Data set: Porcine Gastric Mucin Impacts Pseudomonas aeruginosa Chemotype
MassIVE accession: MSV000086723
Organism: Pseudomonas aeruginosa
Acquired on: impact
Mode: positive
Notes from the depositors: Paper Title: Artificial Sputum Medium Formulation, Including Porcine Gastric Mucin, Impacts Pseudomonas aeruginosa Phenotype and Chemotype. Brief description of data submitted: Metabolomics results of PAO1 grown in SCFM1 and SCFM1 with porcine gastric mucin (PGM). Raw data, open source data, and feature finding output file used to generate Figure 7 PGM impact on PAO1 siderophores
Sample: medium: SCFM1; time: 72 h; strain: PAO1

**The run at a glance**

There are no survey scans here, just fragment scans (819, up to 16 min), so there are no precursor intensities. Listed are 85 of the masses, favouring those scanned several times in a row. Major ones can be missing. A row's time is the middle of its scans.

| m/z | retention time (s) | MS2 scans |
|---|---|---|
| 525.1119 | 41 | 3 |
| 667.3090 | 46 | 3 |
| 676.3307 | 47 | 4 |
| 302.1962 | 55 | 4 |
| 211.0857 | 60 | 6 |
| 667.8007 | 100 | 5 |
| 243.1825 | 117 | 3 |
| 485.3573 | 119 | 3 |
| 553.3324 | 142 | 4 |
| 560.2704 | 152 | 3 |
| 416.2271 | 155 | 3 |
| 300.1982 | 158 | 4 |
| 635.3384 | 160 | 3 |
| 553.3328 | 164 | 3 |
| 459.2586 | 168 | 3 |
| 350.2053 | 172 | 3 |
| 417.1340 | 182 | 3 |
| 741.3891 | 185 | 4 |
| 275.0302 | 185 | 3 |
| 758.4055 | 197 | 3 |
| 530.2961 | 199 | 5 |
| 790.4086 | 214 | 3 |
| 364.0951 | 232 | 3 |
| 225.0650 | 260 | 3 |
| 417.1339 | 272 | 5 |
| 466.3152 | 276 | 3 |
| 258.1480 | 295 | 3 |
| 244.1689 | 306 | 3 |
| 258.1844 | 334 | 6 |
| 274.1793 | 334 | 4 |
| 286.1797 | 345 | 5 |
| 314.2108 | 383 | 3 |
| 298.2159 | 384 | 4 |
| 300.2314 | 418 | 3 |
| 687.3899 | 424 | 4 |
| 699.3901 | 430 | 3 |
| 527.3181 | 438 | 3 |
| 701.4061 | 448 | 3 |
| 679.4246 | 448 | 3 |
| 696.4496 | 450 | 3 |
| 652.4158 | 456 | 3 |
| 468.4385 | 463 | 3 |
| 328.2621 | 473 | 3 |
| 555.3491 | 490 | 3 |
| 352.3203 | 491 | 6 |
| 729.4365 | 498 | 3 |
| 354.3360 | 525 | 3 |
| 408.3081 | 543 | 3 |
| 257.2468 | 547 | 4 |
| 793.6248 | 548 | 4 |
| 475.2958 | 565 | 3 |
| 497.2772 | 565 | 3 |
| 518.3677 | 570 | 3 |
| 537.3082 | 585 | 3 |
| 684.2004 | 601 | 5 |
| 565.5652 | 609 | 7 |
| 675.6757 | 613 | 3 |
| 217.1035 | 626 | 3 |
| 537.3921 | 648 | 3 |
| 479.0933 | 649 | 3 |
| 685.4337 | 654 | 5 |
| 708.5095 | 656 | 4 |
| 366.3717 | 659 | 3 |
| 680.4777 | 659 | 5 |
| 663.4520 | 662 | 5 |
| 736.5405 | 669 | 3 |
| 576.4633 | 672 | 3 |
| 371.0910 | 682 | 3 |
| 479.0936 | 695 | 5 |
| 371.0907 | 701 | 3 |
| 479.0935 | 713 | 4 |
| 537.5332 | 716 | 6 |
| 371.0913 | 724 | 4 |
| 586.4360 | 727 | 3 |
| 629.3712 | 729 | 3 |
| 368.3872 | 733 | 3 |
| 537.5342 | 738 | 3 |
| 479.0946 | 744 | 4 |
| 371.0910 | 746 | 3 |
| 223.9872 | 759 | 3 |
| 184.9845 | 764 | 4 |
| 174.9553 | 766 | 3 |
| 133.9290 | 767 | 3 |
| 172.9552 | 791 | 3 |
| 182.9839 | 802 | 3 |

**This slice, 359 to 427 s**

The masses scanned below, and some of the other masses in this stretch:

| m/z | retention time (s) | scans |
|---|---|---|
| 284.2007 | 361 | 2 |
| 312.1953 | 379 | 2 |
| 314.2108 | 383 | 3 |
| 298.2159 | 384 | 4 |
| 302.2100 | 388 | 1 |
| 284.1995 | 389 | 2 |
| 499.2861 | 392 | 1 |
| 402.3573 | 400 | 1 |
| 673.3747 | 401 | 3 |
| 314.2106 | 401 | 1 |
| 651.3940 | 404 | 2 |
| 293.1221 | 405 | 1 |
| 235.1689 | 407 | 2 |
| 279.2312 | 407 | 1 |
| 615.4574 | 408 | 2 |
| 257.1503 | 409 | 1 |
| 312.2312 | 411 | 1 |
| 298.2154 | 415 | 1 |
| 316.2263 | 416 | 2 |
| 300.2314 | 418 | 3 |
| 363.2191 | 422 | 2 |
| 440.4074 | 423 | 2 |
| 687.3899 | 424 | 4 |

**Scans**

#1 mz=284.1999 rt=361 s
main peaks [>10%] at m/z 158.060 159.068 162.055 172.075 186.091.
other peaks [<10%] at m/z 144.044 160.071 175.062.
C19H26NO+; most likely C19H25NO as [M+H]+. No structure assigned. Likely class: Quinolines and derivatives. A better scan would help confirm this.
Fragment ions: m/z 144.044 C9H6NO+; m/z 158.060 C10H8NO+; m/z 159.068 C10H9NO+•; m/z 172.075 C11H10NO+; m/z 186.091 C12H12NO+ loss of C7H14

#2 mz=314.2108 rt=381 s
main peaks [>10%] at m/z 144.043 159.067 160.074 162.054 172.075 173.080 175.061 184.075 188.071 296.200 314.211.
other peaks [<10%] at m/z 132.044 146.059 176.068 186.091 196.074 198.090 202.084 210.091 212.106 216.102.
Level 3: related to the [M+H]+ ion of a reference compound, CCCCCC=CCc1c(C)c(O)c2ccccc2[n+]1[O-], with +C2H4 (+28.0313 Da). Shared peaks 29, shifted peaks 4. Formula C20H27NO2, [M+H]+. The formula is firmer than the structure.
Fragment ions: m/z 132.044 C8H6NO+; m/z 146.059 C9H8NO+; m/z 159.067 C10H9NO+•; m/z 162.054 C9H8NO2+; m/z 172.075 C11H10NO+; m/z 175.061 C10H9NO2+•; m/z 184.075 C12H10NO+; m/z 186.091 C12H12NO+; m/z 188.071 C11H10NO2+; m/z 198.090 C13H12NO+; m/z 212.106 C14H14NO+; m/z 216.102 C13H14NO2+ loss of C7H14; m/z 296.200 C20H26NO+ loss of H2O; m/z 314.211 C20H28NO2+ precursor

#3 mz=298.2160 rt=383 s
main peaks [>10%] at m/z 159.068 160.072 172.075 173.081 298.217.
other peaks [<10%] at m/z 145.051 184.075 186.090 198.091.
Tentatively CCCCCCCCC=CCc1cc(=O)c2ccccc2[nH]1 or a related isomer (C20H27NO, [M+H]+).
Fragment ions: m/z 159.068 C10H9NO+•; m/z 172.075 C11H10NO+; m/z 186.090 C12H12NO+; m/z 198.091 C13H12NO+; m/z 298.217 C20H28NO+ precursor

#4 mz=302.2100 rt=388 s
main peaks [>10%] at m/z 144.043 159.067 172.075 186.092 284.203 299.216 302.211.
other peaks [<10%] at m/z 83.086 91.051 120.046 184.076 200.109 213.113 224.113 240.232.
Ion formula probably C19H28NO2+. Another ion of the same compound would help confirm this.
Fragment ions: m/z 83.086 C6H11+; m/z 159.067 C10H9NO+•; m/z 172.075 C11H10NO+; m/z 302.211 C19H28NO2+ precursor

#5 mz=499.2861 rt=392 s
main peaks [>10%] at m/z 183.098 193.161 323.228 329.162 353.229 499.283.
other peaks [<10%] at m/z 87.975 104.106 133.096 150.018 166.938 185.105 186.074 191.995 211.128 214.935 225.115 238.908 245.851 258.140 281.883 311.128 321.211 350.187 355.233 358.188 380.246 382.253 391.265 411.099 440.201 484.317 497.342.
Composition C24H44NaO9+; not identified further. A better scan would help confirm this.

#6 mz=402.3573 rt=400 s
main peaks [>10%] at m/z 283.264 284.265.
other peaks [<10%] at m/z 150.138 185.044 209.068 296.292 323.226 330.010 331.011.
Tentatively 2-hexadecanoyloxyethyl-bis(2-hydroxyethyl)-methylazanium, CCCCCCCCCCCCCCCC(=O)OCC[N+](C)(CCO)CCO or a related isomer (C23H48NO4, [M]+). A better scan would help confirm this.
Fragment ions: m/z 283.264 C18H35O2+

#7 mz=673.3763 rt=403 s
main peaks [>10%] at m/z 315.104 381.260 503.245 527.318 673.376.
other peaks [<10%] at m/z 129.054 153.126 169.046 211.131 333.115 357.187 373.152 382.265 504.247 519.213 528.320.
Tentatively Rha-Rha-C10-C10, CCCCCCCC(CC(=O)O)OC(=O)CC(CCCCCCC)OC1OC(C)C(O)C(O)C1OC1OC(C)C(O)C(O)C1O or a related isomer (C32H58O13, [M+Na]+). Likely class: Fatty Acyls.
Fragment ions: m/z 129.054 C6H9O3+; m/z 153.126 C10H17O+; m/z 169.046 C6H10NaO4+; m/z 211.131 C10H20NaO3+; m/z 315.104 C12H20NaO8+; m/z 357.187 C16H30NaO7+; m/z 527.318 C26H48NaO9+; m/z 673.376 C32H58NaO13+ precursor

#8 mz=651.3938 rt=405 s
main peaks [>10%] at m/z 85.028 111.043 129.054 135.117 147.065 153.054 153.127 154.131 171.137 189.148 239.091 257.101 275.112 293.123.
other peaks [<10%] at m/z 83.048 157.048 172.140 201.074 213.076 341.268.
Appears at about the same time as scan 7, and together they fit one molecule, C32H58O13, as [M+Na]+ there and [M+H]+ here. That would make the ion C32H59O13+.
Fragment ions: m/z 83.048 C5H7O+; m/z 85.028 C4H5O2+; m/z 111.043 C6H7O2+; m/z 129.054 C6H9O3+; m/z 135.117 C10H15+; m/z 147.065 C6H11O4+; m/z 153.054 C8H9O3+; m/z 153.127 C10H17O+; m/z 157.048 C7H9O4+; m/z 171.137 C10H19O2+; m/z 189.148 C10H21O3+; m/z 213.076 C10H13O5+; m/z 239.091 C12H15O5+; m/z 257.101 C12H17O6+; m/z 275.112 C12H19O7+; m/z 293.123 C12H21O8+; m/z 341.268 C20H37O4+
Structure candidates for C32H58O13 [M+H]+, most likely first: Rha-Rha-C10-C10, CCCCCCCC(CC(=O)O)OC(=O)CC(CCCCCCC)OC1OC(C)C(O)C(O)C1OC1OC(C)C(O)C(O)C1O 0.49; CCCCCCCC(CC(=O)O)OC(=O)CC(CCCCCCC)OC1OC(C)C(O)C(OC2OC(C)C(O)C(O)C2O)C1O 0.08; not listed 0.43

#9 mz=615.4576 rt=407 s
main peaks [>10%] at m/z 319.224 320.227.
Composition C36H64NaO6+; not identified further.
Fragment ions: m/z 319.224 C18H32NaO3+

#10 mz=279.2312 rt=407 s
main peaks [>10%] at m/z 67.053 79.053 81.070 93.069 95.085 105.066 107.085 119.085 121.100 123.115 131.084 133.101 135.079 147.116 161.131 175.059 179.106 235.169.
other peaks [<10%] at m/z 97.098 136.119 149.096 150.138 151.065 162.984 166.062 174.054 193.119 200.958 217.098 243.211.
Composition C18H31O2+; not identified further.
Fragment ions: m/z 67.053 C5H7+; m/z 81.070 C6H9+; m/z 93.069 C7H9+; m/z 95.085 C7H11+; m/z 107.085 C8H11+; m/z 119.085 C9H11+; m/z 121.100 C9H13+; m/z 131.084 C10H11+; m/z 133.101 C10H13+; m/z 135.079 C9H11O+; m/z 147.116 C11H15+; m/z 149.096 C10H13O+; m/z 161.131 C12H17+; m/z 179.106 C11H15O2+; m/z 235.169 C15H23O2+ loss of C3H8

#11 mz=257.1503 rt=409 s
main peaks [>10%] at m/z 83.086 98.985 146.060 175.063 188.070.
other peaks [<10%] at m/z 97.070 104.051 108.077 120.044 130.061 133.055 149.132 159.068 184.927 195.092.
Composition C15H22NaO2+; not identified further. Another ion of the same compound would help confirm this. Much of the strong signal is not assigned to this ion.

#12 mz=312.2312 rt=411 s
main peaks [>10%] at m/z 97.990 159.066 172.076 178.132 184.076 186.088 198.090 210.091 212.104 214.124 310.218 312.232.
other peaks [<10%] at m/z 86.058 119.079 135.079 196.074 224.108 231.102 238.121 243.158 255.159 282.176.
C21H30NO+; most likely C21H29NO as [M+H]+. No structure assigned.
Fragment ions: m/z 135.079 C9H11O+; m/z 159.066 C10H9NO+•; m/z 172.076 C11H10NO+; m/z 198.090 C13H12NO+; m/z 312.232 C21H30NO+ precursor
Structure candidates for C21H29NO [M+H]+, most likely first: 2-(3'-(2'-hexylcyclopropyl)propyl)-4-hydroxyquinoline, CCCCCCC1CC1CCCc1cc(=O)c2ccccc2[nH]1 0.07; CCCCCCC=CCCCCc1cc(=O)c2ccccc2[nH]1 (in silico) 0.06; not listed 0.87

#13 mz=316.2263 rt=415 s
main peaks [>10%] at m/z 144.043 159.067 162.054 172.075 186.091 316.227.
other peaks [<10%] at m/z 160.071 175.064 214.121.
C20H30NO2+; most likely C20H29NO2 as [M+H]+. No structure assigned.
Fragment ions: m/z 144.043 C9H6NO+; m/z 159.067 C10H9NO+•; m/z 162.054 C9H8NO2+; m/z 172.075 C11H10NO+; m/z 186.091 C12H12NO+; m/z 214.121 C14H16NO+; m/z 316.227 C20H30NO2+ precursor
Structure candidates for C20H29NO2 [M+H]+, most likely first: CCCCCCCCCCCc1cc(O)c2ccccc2[n+]1[O-] (in silico) 0.13; not listed 0.87

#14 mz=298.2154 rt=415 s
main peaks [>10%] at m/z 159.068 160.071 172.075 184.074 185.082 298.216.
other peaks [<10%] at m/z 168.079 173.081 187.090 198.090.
Comes out with scan 13, and the two masses fit one molecule, C20H29NO2, as [M+H]+ there and [M+H-H2O]+ here. That would make the ion C20H28NO+.
Fragment ions: m/z 159.068 C10H9NO+•; m/z 172.075 C11H10NO+; m/z 185.082 C12H11NO+•; m/z 198.090 C13H12NO+; m/z 298.216 C20H28NO+ precursor

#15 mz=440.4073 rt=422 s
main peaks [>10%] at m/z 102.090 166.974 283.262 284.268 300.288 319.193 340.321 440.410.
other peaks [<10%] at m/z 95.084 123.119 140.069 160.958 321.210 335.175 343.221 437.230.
C27H54NO3+; most likely C27H53NO3 as [M+H]+. No structure assigned. A better scan would help confirm this.
Fragment ions: m/z 95.084 C7H11+; m/z 102.090 C5H12NO+; m/z 283.262 C18H35O2+; m/z 300.288 C18H38NO2+; m/z 340.321 C21H42NO2+; m/z 440.410 C27H54NO3+ precursor
Structure candidates for C27H53NO3 [M+H]+, most likely first: CCCCCCCCCCCCCCCC(=O)OCCN1C(C)(C)CC(O)CC1(C)C (in silico) 0.16; not listed 0.84

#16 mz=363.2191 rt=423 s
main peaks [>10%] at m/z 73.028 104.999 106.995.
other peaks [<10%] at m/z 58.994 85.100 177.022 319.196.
Small ions: 73.028 C3H5O2+. Candidate ion formulas, none certain: C18H35O5S+, score 0.15. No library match.

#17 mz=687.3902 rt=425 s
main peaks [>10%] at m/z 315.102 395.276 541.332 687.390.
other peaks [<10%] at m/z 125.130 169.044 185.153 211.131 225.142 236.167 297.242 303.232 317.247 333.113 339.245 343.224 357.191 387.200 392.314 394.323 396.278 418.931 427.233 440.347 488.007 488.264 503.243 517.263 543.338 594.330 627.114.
C33H60NaO13+; most likely C33H60O13 as [M+Na]+. No structure assigned.
Fragment ions: m/z 185.153 C11H21O2+; m/z 211.131 C10H20NaO3+; m/z 297.242 C18H33O3+; m/z 303.232 C20H31O2+; m/z 315.102 C12H20NaO8+; m/z 317.247 C21H33O2+; m/z 333.113 C12H22NaO9+; m/z 357.191 C18H29O7+; m/z 387.200 C19H31O8+; m/z 427.233 C22H35O8+; m/z 503.243 C22H40NaO11+; m/z 517.263 C25H41O11+; m/z 541.332 C27H50NaO9+; m/z 687.390 C33H60NaO13+ precursor
Structure candidates for C33H60O13 [M+Na]+, most likely first: CCCCCCCCC(CC(=O)O)OC(=O)CC(CCCCCCC)OC1OC(C)C(O)C(O)C1OC1OC(C)C(O)C(O)C1O (in silico) 0.08; CCCCCCCC(CC(=O)OC)OC(=O)CC(CCCCCCC)OC1OC(C)C(O)C(O)C1OC1OC(C)C(O)C(O)C1O (in silico) 0.03; not listed 0.89

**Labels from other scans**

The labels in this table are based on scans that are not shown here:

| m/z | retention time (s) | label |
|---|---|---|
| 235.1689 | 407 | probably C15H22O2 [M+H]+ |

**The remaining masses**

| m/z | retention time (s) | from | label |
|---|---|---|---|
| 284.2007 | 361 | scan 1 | probably C19H25NO [M+H]+ |
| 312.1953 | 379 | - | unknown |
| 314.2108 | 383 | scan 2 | probably C20H27NO2 [M+H]+ |
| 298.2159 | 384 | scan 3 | tentatively CCCCCCCCC=CCc1cc(=O)c2ccccc2[nH]1 or an isomer, C20H27NO [M+H]+ |
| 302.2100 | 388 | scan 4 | tentatively C19H28NO2+ |
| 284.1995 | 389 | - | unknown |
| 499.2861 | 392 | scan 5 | probably C24H44NaO9+ |
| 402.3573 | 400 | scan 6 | tentatively 2-hexadecanoyloxyethyl-bis(2-hydroxyethyl)-methylazanium or an isomer, C23H48NO4 [M]+, usually a lab contaminant |
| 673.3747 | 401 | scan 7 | tentatively Rha-Rha-C10-C10 or an isomer, C32H58O13 [M+Na]+ |
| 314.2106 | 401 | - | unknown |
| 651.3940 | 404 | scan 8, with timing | probably [M+H]+ of the molecule that gives 673.3747 (tentatively Rha-Rha-C10-C10 or an isomer) |
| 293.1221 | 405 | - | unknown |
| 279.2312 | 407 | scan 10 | C18H31O2+ |
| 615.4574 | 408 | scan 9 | C36H64NaO6+ |
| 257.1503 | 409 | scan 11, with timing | probably [M+Na]+ of the molecule that gives 235.1689 (C15H22O2) |
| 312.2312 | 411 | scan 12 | probably C21H29NO [M+H]+ |
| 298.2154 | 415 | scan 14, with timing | probably [M+H-H2O]+ of the molecule that gives 316.2263 (C20H29NO2) |
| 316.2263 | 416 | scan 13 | probably C20H29NO2 [M+H]+ |
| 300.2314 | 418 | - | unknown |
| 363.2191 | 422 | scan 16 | unknown |
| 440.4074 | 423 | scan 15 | probably C27H53NO3 [M+H]+ |
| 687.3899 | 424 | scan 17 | probably C33H60O13 [M+Na]+ |

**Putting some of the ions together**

- At 401 s, 2 masses probably come from one molecule, tentatively Rha-Rha-C10-C10 or an isomer (C32H58O13): 673.3747 [M+Na]+ and 651.3940 [M+H]+.
- At 407 s, 2 masses probably come from one molecule, C15H22O2: 235.1689 [M+H]+ and 257.1503 [M+Na]+.
- At 416 s, 2 masses probably come from one molecule, C20H29NO2: 316.2263 [M+H]+ and 298.2154 [M+H-H2O]+.